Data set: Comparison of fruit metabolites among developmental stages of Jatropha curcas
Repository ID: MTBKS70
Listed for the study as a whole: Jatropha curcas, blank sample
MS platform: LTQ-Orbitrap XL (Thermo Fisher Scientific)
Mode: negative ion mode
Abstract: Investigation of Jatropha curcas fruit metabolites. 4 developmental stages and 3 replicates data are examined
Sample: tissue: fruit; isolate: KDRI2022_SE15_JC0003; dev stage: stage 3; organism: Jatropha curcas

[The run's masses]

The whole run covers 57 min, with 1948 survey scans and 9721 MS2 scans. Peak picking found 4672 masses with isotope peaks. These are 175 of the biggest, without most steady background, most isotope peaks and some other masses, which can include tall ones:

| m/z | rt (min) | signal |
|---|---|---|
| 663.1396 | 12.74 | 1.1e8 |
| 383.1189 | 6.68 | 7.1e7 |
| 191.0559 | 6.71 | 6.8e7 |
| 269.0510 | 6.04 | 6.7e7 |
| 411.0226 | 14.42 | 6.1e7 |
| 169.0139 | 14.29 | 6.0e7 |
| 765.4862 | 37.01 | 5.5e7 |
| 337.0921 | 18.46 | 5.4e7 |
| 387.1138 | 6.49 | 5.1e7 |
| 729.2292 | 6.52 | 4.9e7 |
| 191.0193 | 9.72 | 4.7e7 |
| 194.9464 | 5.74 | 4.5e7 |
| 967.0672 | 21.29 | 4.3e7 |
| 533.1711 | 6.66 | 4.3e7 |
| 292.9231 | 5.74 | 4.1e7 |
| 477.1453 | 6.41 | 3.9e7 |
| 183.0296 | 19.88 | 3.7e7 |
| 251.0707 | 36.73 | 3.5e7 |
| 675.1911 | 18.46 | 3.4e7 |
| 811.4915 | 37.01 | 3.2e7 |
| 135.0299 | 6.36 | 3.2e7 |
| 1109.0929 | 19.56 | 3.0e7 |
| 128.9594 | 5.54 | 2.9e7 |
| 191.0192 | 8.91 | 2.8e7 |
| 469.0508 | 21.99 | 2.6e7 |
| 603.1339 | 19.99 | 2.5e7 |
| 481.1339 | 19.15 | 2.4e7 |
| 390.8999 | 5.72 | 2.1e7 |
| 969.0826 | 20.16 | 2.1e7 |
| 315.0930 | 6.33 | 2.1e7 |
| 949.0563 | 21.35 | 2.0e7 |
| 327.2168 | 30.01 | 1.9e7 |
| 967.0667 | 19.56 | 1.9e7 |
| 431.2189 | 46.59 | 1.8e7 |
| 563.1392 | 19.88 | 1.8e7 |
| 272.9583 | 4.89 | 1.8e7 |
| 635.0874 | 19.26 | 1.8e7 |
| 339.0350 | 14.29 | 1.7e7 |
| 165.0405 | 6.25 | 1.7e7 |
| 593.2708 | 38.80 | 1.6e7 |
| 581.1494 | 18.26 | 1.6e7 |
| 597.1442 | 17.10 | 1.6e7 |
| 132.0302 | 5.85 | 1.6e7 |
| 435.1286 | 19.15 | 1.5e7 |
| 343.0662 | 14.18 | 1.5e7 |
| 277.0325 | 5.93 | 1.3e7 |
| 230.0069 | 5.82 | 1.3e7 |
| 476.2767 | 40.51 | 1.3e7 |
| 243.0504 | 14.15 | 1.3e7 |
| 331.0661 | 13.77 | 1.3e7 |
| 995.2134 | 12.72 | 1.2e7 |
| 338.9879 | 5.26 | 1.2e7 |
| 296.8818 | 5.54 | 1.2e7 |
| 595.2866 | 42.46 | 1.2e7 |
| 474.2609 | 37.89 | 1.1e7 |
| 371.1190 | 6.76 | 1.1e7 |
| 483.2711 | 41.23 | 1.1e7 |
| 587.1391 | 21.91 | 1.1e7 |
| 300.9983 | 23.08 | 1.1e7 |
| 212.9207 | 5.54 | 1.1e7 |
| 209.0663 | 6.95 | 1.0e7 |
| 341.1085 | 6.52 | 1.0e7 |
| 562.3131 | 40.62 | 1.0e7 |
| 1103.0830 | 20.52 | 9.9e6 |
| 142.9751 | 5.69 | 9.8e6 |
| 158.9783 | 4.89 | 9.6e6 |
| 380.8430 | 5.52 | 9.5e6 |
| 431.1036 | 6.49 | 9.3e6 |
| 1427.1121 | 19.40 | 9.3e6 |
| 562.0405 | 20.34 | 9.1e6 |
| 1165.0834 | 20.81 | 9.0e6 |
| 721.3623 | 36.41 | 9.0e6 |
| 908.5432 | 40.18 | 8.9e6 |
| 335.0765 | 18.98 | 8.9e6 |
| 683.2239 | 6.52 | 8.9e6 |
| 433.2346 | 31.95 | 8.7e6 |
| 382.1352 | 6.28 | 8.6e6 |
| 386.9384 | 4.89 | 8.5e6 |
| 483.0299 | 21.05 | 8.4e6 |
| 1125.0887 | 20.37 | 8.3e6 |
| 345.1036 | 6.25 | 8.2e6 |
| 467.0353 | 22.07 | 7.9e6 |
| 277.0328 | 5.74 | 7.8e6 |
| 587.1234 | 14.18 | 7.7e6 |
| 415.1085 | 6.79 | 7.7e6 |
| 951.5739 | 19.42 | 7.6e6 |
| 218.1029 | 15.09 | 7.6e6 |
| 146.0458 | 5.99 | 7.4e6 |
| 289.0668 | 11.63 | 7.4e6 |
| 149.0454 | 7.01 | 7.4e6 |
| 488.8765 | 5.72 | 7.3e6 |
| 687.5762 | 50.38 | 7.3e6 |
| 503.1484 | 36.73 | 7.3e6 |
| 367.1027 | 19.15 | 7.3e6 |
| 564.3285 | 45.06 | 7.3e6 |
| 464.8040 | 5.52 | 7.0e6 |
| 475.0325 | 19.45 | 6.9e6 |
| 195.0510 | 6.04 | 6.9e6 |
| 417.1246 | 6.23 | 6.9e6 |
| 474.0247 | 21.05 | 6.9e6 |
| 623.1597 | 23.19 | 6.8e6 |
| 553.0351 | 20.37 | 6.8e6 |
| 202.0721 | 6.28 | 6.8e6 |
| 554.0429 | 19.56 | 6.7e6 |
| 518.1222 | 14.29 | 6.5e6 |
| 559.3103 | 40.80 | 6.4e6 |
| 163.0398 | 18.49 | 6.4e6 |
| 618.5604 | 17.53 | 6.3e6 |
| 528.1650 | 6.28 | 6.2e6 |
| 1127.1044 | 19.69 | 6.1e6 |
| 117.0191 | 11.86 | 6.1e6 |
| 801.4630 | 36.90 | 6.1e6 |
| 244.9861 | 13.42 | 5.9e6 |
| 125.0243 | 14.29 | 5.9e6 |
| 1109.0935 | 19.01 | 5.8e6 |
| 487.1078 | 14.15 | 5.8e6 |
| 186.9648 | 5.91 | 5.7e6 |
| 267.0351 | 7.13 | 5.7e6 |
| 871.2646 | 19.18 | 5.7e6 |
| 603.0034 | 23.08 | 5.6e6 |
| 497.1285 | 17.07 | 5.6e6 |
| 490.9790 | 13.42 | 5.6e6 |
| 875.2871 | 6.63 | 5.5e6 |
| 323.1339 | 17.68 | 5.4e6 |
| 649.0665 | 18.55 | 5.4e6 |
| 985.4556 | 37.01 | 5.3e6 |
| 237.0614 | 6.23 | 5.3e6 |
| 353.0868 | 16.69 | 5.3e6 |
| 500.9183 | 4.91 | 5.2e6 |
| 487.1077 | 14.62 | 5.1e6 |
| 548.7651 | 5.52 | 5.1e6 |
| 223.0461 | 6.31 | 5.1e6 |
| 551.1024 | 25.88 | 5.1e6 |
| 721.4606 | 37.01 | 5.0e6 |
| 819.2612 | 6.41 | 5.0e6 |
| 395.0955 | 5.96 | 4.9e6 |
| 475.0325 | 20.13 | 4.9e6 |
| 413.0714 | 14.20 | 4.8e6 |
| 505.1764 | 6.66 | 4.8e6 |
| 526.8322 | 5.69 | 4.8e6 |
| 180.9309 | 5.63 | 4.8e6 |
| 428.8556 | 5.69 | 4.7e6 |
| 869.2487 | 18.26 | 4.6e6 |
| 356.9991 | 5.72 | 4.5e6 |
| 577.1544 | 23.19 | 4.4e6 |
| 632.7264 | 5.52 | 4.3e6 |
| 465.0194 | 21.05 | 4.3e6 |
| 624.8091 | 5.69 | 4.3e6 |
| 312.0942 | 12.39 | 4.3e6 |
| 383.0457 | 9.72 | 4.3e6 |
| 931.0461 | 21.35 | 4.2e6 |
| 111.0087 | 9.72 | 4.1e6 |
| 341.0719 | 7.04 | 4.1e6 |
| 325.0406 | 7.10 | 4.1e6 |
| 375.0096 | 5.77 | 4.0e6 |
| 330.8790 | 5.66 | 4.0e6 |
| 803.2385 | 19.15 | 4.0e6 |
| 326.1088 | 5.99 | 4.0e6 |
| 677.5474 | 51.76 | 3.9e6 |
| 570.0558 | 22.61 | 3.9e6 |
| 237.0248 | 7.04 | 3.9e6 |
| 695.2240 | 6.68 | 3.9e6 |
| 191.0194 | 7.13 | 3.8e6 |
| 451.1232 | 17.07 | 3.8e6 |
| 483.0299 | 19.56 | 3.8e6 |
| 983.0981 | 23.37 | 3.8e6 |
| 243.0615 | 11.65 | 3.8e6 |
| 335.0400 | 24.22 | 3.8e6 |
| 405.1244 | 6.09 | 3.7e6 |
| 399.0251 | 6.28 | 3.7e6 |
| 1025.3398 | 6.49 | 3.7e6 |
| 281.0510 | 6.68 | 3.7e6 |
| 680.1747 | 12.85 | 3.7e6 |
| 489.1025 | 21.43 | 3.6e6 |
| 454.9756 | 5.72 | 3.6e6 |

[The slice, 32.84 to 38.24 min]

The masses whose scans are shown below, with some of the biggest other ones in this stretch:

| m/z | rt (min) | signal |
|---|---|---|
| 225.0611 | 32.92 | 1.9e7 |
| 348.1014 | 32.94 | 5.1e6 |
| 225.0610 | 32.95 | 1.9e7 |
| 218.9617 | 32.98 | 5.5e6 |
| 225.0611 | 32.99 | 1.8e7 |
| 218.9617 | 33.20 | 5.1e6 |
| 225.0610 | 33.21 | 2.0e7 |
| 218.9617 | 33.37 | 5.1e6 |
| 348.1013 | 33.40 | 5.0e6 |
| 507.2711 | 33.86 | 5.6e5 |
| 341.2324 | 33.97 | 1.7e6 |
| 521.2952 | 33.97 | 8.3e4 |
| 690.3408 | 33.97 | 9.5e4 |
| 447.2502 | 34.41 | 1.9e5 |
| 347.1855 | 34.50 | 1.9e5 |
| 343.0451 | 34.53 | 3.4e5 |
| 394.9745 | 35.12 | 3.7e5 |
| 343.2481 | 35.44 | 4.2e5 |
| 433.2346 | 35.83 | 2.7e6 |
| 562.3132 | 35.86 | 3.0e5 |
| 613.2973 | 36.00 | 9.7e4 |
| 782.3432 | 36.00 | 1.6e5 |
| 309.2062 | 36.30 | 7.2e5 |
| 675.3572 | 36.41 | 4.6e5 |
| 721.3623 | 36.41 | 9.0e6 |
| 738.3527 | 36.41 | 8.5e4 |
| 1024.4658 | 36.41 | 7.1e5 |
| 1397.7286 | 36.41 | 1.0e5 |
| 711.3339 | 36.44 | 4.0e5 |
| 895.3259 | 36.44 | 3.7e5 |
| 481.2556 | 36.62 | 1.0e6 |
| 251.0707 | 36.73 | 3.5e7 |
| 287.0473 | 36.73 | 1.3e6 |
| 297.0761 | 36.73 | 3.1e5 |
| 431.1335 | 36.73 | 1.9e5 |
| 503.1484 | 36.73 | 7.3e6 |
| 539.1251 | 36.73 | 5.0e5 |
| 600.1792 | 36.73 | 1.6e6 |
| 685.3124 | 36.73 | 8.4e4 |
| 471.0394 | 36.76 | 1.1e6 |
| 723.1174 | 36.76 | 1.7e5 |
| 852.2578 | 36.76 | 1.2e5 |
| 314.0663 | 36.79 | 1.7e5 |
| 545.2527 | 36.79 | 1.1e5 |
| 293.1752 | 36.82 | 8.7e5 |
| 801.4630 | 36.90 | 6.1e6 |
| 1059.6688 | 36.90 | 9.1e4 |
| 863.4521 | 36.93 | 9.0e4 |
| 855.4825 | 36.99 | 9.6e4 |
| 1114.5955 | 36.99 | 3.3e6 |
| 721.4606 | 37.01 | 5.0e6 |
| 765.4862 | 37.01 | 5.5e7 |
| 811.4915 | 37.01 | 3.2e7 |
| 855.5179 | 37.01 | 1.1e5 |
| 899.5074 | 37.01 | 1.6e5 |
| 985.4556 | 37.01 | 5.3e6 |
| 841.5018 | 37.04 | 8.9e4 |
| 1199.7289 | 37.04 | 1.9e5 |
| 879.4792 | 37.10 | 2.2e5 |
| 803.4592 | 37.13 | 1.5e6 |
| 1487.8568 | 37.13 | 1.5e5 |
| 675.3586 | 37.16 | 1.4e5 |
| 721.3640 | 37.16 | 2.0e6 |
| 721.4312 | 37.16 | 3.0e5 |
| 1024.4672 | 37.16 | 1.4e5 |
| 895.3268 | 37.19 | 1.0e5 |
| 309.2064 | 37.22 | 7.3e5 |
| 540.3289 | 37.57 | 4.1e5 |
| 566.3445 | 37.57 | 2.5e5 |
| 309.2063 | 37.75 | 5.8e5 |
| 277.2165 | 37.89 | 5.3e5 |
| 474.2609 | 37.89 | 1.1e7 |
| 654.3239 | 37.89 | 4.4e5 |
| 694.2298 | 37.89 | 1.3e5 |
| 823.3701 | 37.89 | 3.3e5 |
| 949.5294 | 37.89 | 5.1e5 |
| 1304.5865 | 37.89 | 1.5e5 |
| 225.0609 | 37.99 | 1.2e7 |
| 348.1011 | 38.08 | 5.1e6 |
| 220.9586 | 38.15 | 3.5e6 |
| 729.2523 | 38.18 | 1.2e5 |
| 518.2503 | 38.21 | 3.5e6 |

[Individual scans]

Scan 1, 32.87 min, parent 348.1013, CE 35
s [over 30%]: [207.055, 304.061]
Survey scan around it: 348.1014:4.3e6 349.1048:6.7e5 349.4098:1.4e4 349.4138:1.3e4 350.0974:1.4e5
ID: Tentatively Ampicillin, CC1(C)SC2C(NC(=O)C(N)c3ccccc3)C(=O)N2C1C(=O)O or a related isomer (C16H19N3O4S, [M-H]-). A better scan would help confirm this. Confidence 0.54.
Peaks: m/z 207.055 C13H7N2O-

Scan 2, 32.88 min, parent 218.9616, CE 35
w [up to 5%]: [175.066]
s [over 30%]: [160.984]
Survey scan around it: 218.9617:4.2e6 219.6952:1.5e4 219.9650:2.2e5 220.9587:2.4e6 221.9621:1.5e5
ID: Tentative composition C8H5Cl2O3-. Much of the strong signal is not assigned to this ion.

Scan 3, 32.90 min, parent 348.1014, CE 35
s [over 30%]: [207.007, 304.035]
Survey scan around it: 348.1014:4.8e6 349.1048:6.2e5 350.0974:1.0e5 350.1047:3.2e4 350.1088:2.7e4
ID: Tentatively Ampicillin, CC1(C)SC2C(NC(=O)C(N)c3ccccc3)C(=O)N2C1C(=O)O or a related isomer (C16H19N3O4S, [M-H]-). A better scan would help confirm this. Confidence 0.54.

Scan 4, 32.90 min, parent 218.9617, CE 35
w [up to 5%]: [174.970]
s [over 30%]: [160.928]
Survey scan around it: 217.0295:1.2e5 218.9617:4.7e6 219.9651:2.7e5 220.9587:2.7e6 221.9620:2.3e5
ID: Tentative composition C8H5Cl2O3-. A better scan would help confirm this. Much of the strong signal is not assigned to this ion.

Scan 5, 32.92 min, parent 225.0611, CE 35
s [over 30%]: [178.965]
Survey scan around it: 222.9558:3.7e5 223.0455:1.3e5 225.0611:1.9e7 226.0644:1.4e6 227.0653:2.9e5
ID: Tentative composition C7H13O8-. A better scan would help confirm this. Much of the strong signal is not assigned to this ion.

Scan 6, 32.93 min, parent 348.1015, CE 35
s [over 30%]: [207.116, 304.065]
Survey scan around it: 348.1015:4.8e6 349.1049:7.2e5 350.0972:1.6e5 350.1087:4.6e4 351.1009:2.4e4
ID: Tentatively Ampicillin, CC1(C)SC2C(NC(=O)C(N)c3ccccc3)C(=O)N2C1C(=O)O or a related isomer (C16H19N3O4S, [M-H]-). A better scan would help confirm this. Confidence 0.54.
Peaks: m/z 207.116 C11H15N2O2- | m/z 304.065 C15H14NO4S- loss of CH4N2

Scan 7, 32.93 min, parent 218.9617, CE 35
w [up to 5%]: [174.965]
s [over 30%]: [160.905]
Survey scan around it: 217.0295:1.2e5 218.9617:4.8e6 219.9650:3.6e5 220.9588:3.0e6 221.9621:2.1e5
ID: Composition C8H5Cl2O3-; not identified further. A better scan would help confirm this. Much of the strong signal is not assigned to this ion.

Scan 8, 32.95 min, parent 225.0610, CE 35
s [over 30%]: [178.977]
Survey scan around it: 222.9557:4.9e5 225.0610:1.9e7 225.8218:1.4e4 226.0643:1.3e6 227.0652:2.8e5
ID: Tentative composition C7H13O8-. A better scan would help confirm this. Much of the strong signal is not assigned to this ion.

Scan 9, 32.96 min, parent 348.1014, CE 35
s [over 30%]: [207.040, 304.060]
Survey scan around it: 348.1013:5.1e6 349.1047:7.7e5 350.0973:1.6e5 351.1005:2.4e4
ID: Tentatively Ampicillin, CC1(C)SC2C(NC(=O)C(N)c3ccccc3)C(=O)N2C1C(=O)O or a related isomer (C16H19N3O4S, [M-H]-). A better scan would help confirm this. Confidence 0.54.
Peaks: m/z 207.040 C9H7N2O4-

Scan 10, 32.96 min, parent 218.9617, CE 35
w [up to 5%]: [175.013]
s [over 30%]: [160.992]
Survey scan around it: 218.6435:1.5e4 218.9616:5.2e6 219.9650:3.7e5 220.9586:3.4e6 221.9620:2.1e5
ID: Tentative composition C8H5Cl2O3-. A better scan would help confirm this. Much of the strong signal is not assigned to this ion.

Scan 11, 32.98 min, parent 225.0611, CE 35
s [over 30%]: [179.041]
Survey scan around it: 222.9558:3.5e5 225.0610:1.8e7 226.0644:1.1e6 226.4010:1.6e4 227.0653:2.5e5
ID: Tentative composition C7H13O8-. A better scan would help confirm this. Much of the strong signal is not assigned to this ion.

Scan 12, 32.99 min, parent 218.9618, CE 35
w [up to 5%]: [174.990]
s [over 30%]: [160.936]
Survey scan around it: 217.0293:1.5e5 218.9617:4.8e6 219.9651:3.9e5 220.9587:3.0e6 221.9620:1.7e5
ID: Composition C8H5Cl2O3-; not identified further. A better scan would help confirm this. Much of the strong signal is not assigned to this ion.

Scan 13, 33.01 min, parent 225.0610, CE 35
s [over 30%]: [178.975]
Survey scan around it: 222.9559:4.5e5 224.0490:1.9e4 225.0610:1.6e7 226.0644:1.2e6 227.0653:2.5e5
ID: Tentative composition C7H13O8-. A better scan would help confirm this. Much of the strong signal is not assigned to this ion.

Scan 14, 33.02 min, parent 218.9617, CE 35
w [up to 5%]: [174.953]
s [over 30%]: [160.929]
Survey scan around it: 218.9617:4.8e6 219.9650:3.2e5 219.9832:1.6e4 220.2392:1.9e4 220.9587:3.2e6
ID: Composition C8H5Cl2O3-; not identified further. A better scan would help confirm this. Much of the strong signal is not assigned to this ion.

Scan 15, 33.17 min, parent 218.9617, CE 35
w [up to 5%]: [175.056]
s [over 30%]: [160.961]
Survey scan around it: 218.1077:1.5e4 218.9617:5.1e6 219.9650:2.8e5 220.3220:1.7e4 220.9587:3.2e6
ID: Composition C8H5Cl2O3-; not identified further. Much of the strong signal is not assigned to this ion.

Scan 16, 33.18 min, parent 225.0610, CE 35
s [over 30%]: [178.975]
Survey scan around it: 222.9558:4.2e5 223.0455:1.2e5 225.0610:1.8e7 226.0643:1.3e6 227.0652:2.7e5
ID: Tentative composition C7H13O8-. A better scan would help confirm this. Much of the strong signal is not assigned to this ion.

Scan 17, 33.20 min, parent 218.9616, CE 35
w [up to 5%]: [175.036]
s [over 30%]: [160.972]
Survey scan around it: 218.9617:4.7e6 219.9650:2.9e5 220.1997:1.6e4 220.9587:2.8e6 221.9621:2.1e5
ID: Tentative composition C8H5Cl2O3-. Much of the strong signal is not assigned to this ion.

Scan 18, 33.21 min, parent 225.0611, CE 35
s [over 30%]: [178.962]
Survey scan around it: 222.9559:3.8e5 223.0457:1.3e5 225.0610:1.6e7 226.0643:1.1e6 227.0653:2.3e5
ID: Tentative composition C7H13O8-. A better scan would help confirm this. Much of the strong signal is not assigned to this ion.

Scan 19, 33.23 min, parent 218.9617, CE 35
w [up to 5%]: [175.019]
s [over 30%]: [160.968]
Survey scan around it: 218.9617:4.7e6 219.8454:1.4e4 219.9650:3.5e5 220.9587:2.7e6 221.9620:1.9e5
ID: Composition C8H5Cl2O3-; not identified further. A better scan would help confirm this. Much of the strong signal is not assigned to this ion.

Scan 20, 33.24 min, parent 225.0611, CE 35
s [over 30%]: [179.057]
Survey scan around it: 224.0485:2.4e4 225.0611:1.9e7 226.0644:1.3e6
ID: Tentative composition C7H13O8-. A better scan would help confirm this. Confidence 0.88.
Peaks: m/z 179.057 C6H11O6- loss of CH2O2

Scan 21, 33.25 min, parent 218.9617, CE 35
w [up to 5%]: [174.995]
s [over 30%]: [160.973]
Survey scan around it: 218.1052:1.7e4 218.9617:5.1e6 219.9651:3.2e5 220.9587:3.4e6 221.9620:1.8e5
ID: Composition C8H5Cl2O3-; not identified further. A better scan would help confirm this. Much of the strong signal is not assigned to this ion.

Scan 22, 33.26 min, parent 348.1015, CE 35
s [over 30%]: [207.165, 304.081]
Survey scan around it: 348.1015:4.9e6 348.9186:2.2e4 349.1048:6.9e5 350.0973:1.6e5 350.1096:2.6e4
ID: Tentative composition C16H18N3O4S-. A better scan would help confirm this. Much of the strong signal is not assigned to this ion.

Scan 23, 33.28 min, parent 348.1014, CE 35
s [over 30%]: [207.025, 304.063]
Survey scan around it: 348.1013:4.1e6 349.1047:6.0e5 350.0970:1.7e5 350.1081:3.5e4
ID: Tentatively Ampicillin, CC1(C)SC2C(NC(=O)C(N)c3ccccc3)C(=O)N2C1C(=O)O or a related isomer (C16H19N3O4S, [M-H]-). A better scan would help confirm this. Confidence 0.56.
Peaks: m/z 207.025 C9H7N2O2S- | m/z 304.063 C15H14NO4S- loss of CH4N2

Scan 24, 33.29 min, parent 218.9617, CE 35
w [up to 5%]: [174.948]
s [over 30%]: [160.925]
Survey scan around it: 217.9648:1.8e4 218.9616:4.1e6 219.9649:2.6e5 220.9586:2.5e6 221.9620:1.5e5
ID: Composition C8H5Cl2O3-; not identified further. A better scan would help confirm this. Much of the strong signal is not assigned to this ion.

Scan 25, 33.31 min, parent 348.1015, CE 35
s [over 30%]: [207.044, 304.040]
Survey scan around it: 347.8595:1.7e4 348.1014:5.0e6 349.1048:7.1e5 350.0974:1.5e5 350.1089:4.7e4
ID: Tentatively Ampicillin, CC1(C)SC2C(NC(=O)C(N)c3ccccc3)C(=O)N2C1C(=O)O or a related isomer (C16H19N3O4S, [M-H]-). A better scan would help confirm this. Confidence 0.56.
Peaks: m/z 304.040 C13H10N3O4S- loss of C3H8

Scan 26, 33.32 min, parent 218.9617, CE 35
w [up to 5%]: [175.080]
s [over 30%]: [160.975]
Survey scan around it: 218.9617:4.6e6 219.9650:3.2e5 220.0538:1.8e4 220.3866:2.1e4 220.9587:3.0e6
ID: Tentative composition C8H5Cl2O3-. A better scan would help confirm this. Much of the strong signal is not assigned to this ion.

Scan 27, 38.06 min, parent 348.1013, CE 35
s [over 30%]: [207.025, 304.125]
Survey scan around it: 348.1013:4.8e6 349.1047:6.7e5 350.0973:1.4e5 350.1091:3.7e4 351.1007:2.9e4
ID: Tentatively Ampicillin, CC1(C)SC2C(NC(=O)C(N)c3ccccc3)C(=O)N2C1C(=O)O or a related isomer (C16H19N3O4S, [M-H]-). A better scan would help confirm this. Confidence 0.56.
Peaks: m/z 207.025 C9H7N2O2S-

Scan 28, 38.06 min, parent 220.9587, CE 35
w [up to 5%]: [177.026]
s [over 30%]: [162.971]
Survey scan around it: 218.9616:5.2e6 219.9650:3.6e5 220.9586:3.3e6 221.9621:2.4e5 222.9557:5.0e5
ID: Tentatively 2,4-Dichlorophenoxyacetic acid, O=C(O)COc1ccc(Cl)cc1Cl or a related isomer (C8H6Cl2O3, [M-H]-). What was isolated is the M+2 isotope of that ion. Confidence 0.61.

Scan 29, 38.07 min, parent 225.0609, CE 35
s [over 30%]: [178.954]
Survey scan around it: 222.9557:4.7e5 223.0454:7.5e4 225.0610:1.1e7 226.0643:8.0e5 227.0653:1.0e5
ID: Tentative composition C7H13O8-. A better scan would help confirm this. Much of the strong signal is not assigned to this ion.

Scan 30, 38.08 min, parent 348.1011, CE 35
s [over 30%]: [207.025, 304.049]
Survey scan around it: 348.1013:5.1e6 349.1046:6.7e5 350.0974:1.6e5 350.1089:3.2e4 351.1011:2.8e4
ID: Tentatively Ampicillin, CC1(C)SC2C(NC(=O)C(N)c3ccccc3)C(=O)N2C1C(=O)O or a related isomer (C16H19N3O4S, [M-H]-). A better scan would help confirm this. Confidence 0.56.
Peaks: m/z 207.025 C9H7N2O2S-

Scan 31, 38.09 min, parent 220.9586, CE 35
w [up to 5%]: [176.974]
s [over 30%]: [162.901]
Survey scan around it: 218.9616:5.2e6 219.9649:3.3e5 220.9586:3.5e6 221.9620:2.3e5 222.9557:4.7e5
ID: Tentative composition C8H5Cl2O3-. What was isolated is the M+2 isotope of that ion.

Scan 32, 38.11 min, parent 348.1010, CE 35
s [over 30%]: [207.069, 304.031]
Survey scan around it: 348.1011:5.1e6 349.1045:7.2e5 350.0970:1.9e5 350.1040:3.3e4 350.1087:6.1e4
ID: Tentative composition C16H18N3O4S-. A better scan would help confirm this.

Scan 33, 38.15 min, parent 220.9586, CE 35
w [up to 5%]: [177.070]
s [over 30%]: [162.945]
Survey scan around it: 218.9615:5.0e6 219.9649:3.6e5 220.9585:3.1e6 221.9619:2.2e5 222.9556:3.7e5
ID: Tentative composition C8H5Cl2O3-. What was isolated is the M+2 isotope of that ion.

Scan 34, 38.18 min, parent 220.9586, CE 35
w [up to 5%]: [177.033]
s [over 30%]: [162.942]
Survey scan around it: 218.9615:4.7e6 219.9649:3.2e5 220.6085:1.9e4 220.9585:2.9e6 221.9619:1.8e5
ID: Tentative composition C8H5Cl2O3-. What was isolated is the M+2 isotope of that ion.

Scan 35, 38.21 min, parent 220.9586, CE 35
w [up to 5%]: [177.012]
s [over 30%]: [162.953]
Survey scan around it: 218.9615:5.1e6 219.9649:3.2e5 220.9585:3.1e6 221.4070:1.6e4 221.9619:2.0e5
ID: Composition C8H5Cl2O3-; not identified further. What was isolated is the M+2 isotope of that ion.

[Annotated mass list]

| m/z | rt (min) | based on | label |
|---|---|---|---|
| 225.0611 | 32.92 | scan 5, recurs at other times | tentatively C7H13O8- (the spectrum may be mixed) (perhaps background, or a peak's tail) |
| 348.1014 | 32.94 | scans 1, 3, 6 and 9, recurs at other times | tentatively Ampicillin or an isomer, C16H19N3O4S [M-H]- (perhaps background, or a peak's tail) |
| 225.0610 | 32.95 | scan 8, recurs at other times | tentatively C7H13O8- (the spectrum may be mixed) (perhaps background, or a peak's tail) |
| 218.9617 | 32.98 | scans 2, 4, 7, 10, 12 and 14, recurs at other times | tentatively C8H5Cl2O3- (the spectrum may be mixed) (perhaps background, or a peak's tail) |
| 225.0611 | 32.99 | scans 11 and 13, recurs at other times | tentatively C7H13O8- (the spectrum may be mixed) (perhaps background, or a peak's tail) |
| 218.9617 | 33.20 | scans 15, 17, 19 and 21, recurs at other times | probably C8H5Cl2O3- (the spectrum may be mixed) (perhaps background, or a peak's tail) |
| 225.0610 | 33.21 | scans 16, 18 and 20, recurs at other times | tentatively C7H13O8- (the spectrum may be mixed) (perhaps background, or a peak's tail) |
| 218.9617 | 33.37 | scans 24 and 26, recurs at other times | probably C8H5Cl2O3- (the spectrum may be mixed) (perhaps background, or a peak's tail) |
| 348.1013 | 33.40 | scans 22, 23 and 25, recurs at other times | tentatively Ampicillin or an isomer, C16H19N3O4S [M-H]- (perhaps background, or a peak's tail) |
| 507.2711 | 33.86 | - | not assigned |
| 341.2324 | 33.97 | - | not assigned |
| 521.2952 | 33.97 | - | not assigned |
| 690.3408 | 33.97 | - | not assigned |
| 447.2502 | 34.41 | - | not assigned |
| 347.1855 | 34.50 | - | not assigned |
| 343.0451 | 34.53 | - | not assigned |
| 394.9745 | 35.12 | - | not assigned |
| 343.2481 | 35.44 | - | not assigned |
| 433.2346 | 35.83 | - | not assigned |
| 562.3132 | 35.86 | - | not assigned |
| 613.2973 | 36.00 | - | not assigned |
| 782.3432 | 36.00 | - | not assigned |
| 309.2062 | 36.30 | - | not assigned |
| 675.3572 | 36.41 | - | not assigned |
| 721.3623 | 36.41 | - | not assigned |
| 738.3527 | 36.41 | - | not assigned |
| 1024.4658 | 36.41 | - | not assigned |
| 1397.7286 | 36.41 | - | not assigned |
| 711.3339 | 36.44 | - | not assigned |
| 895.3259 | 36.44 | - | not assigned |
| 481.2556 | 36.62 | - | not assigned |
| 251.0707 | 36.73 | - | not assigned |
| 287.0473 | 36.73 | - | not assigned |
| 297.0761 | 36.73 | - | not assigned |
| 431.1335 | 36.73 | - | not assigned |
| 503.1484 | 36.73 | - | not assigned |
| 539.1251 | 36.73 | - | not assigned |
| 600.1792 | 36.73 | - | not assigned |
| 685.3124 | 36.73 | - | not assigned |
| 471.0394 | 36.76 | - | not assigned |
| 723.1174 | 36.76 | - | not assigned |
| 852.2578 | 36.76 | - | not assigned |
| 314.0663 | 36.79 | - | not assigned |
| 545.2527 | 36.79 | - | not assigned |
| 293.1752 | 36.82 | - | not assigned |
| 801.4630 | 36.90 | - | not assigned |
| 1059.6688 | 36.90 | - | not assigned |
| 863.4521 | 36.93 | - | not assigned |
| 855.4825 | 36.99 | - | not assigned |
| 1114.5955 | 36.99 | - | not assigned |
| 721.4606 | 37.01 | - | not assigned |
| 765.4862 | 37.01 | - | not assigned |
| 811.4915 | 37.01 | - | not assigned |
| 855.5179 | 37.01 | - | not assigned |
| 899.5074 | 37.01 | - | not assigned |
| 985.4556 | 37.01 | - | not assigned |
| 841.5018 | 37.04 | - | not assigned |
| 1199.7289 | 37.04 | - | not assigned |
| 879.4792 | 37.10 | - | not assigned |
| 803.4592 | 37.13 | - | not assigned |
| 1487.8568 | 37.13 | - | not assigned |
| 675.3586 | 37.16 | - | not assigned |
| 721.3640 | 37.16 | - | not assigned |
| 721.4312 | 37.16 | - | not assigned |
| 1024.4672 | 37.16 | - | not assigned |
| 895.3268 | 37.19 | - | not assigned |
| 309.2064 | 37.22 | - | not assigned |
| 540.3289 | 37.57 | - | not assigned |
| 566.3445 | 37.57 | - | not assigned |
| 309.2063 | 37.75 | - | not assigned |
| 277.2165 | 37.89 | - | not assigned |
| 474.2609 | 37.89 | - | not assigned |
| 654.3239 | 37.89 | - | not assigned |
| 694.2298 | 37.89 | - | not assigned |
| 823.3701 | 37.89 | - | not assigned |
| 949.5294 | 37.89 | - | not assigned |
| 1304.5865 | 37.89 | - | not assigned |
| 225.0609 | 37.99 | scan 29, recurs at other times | tentatively C7H13O8- (the spectrum may be mixed) (perhaps background, or a peak's tail) |
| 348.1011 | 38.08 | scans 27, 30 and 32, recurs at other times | tentatively Ampicillin or an isomer, C16H19N3O4S [M-H]- (perhaps background, or a peak's tail) |
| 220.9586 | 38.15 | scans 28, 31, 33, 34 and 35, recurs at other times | perhaps an isotope peak of C8H5Cl2O3- (perhaps background, or a peak's tail) |
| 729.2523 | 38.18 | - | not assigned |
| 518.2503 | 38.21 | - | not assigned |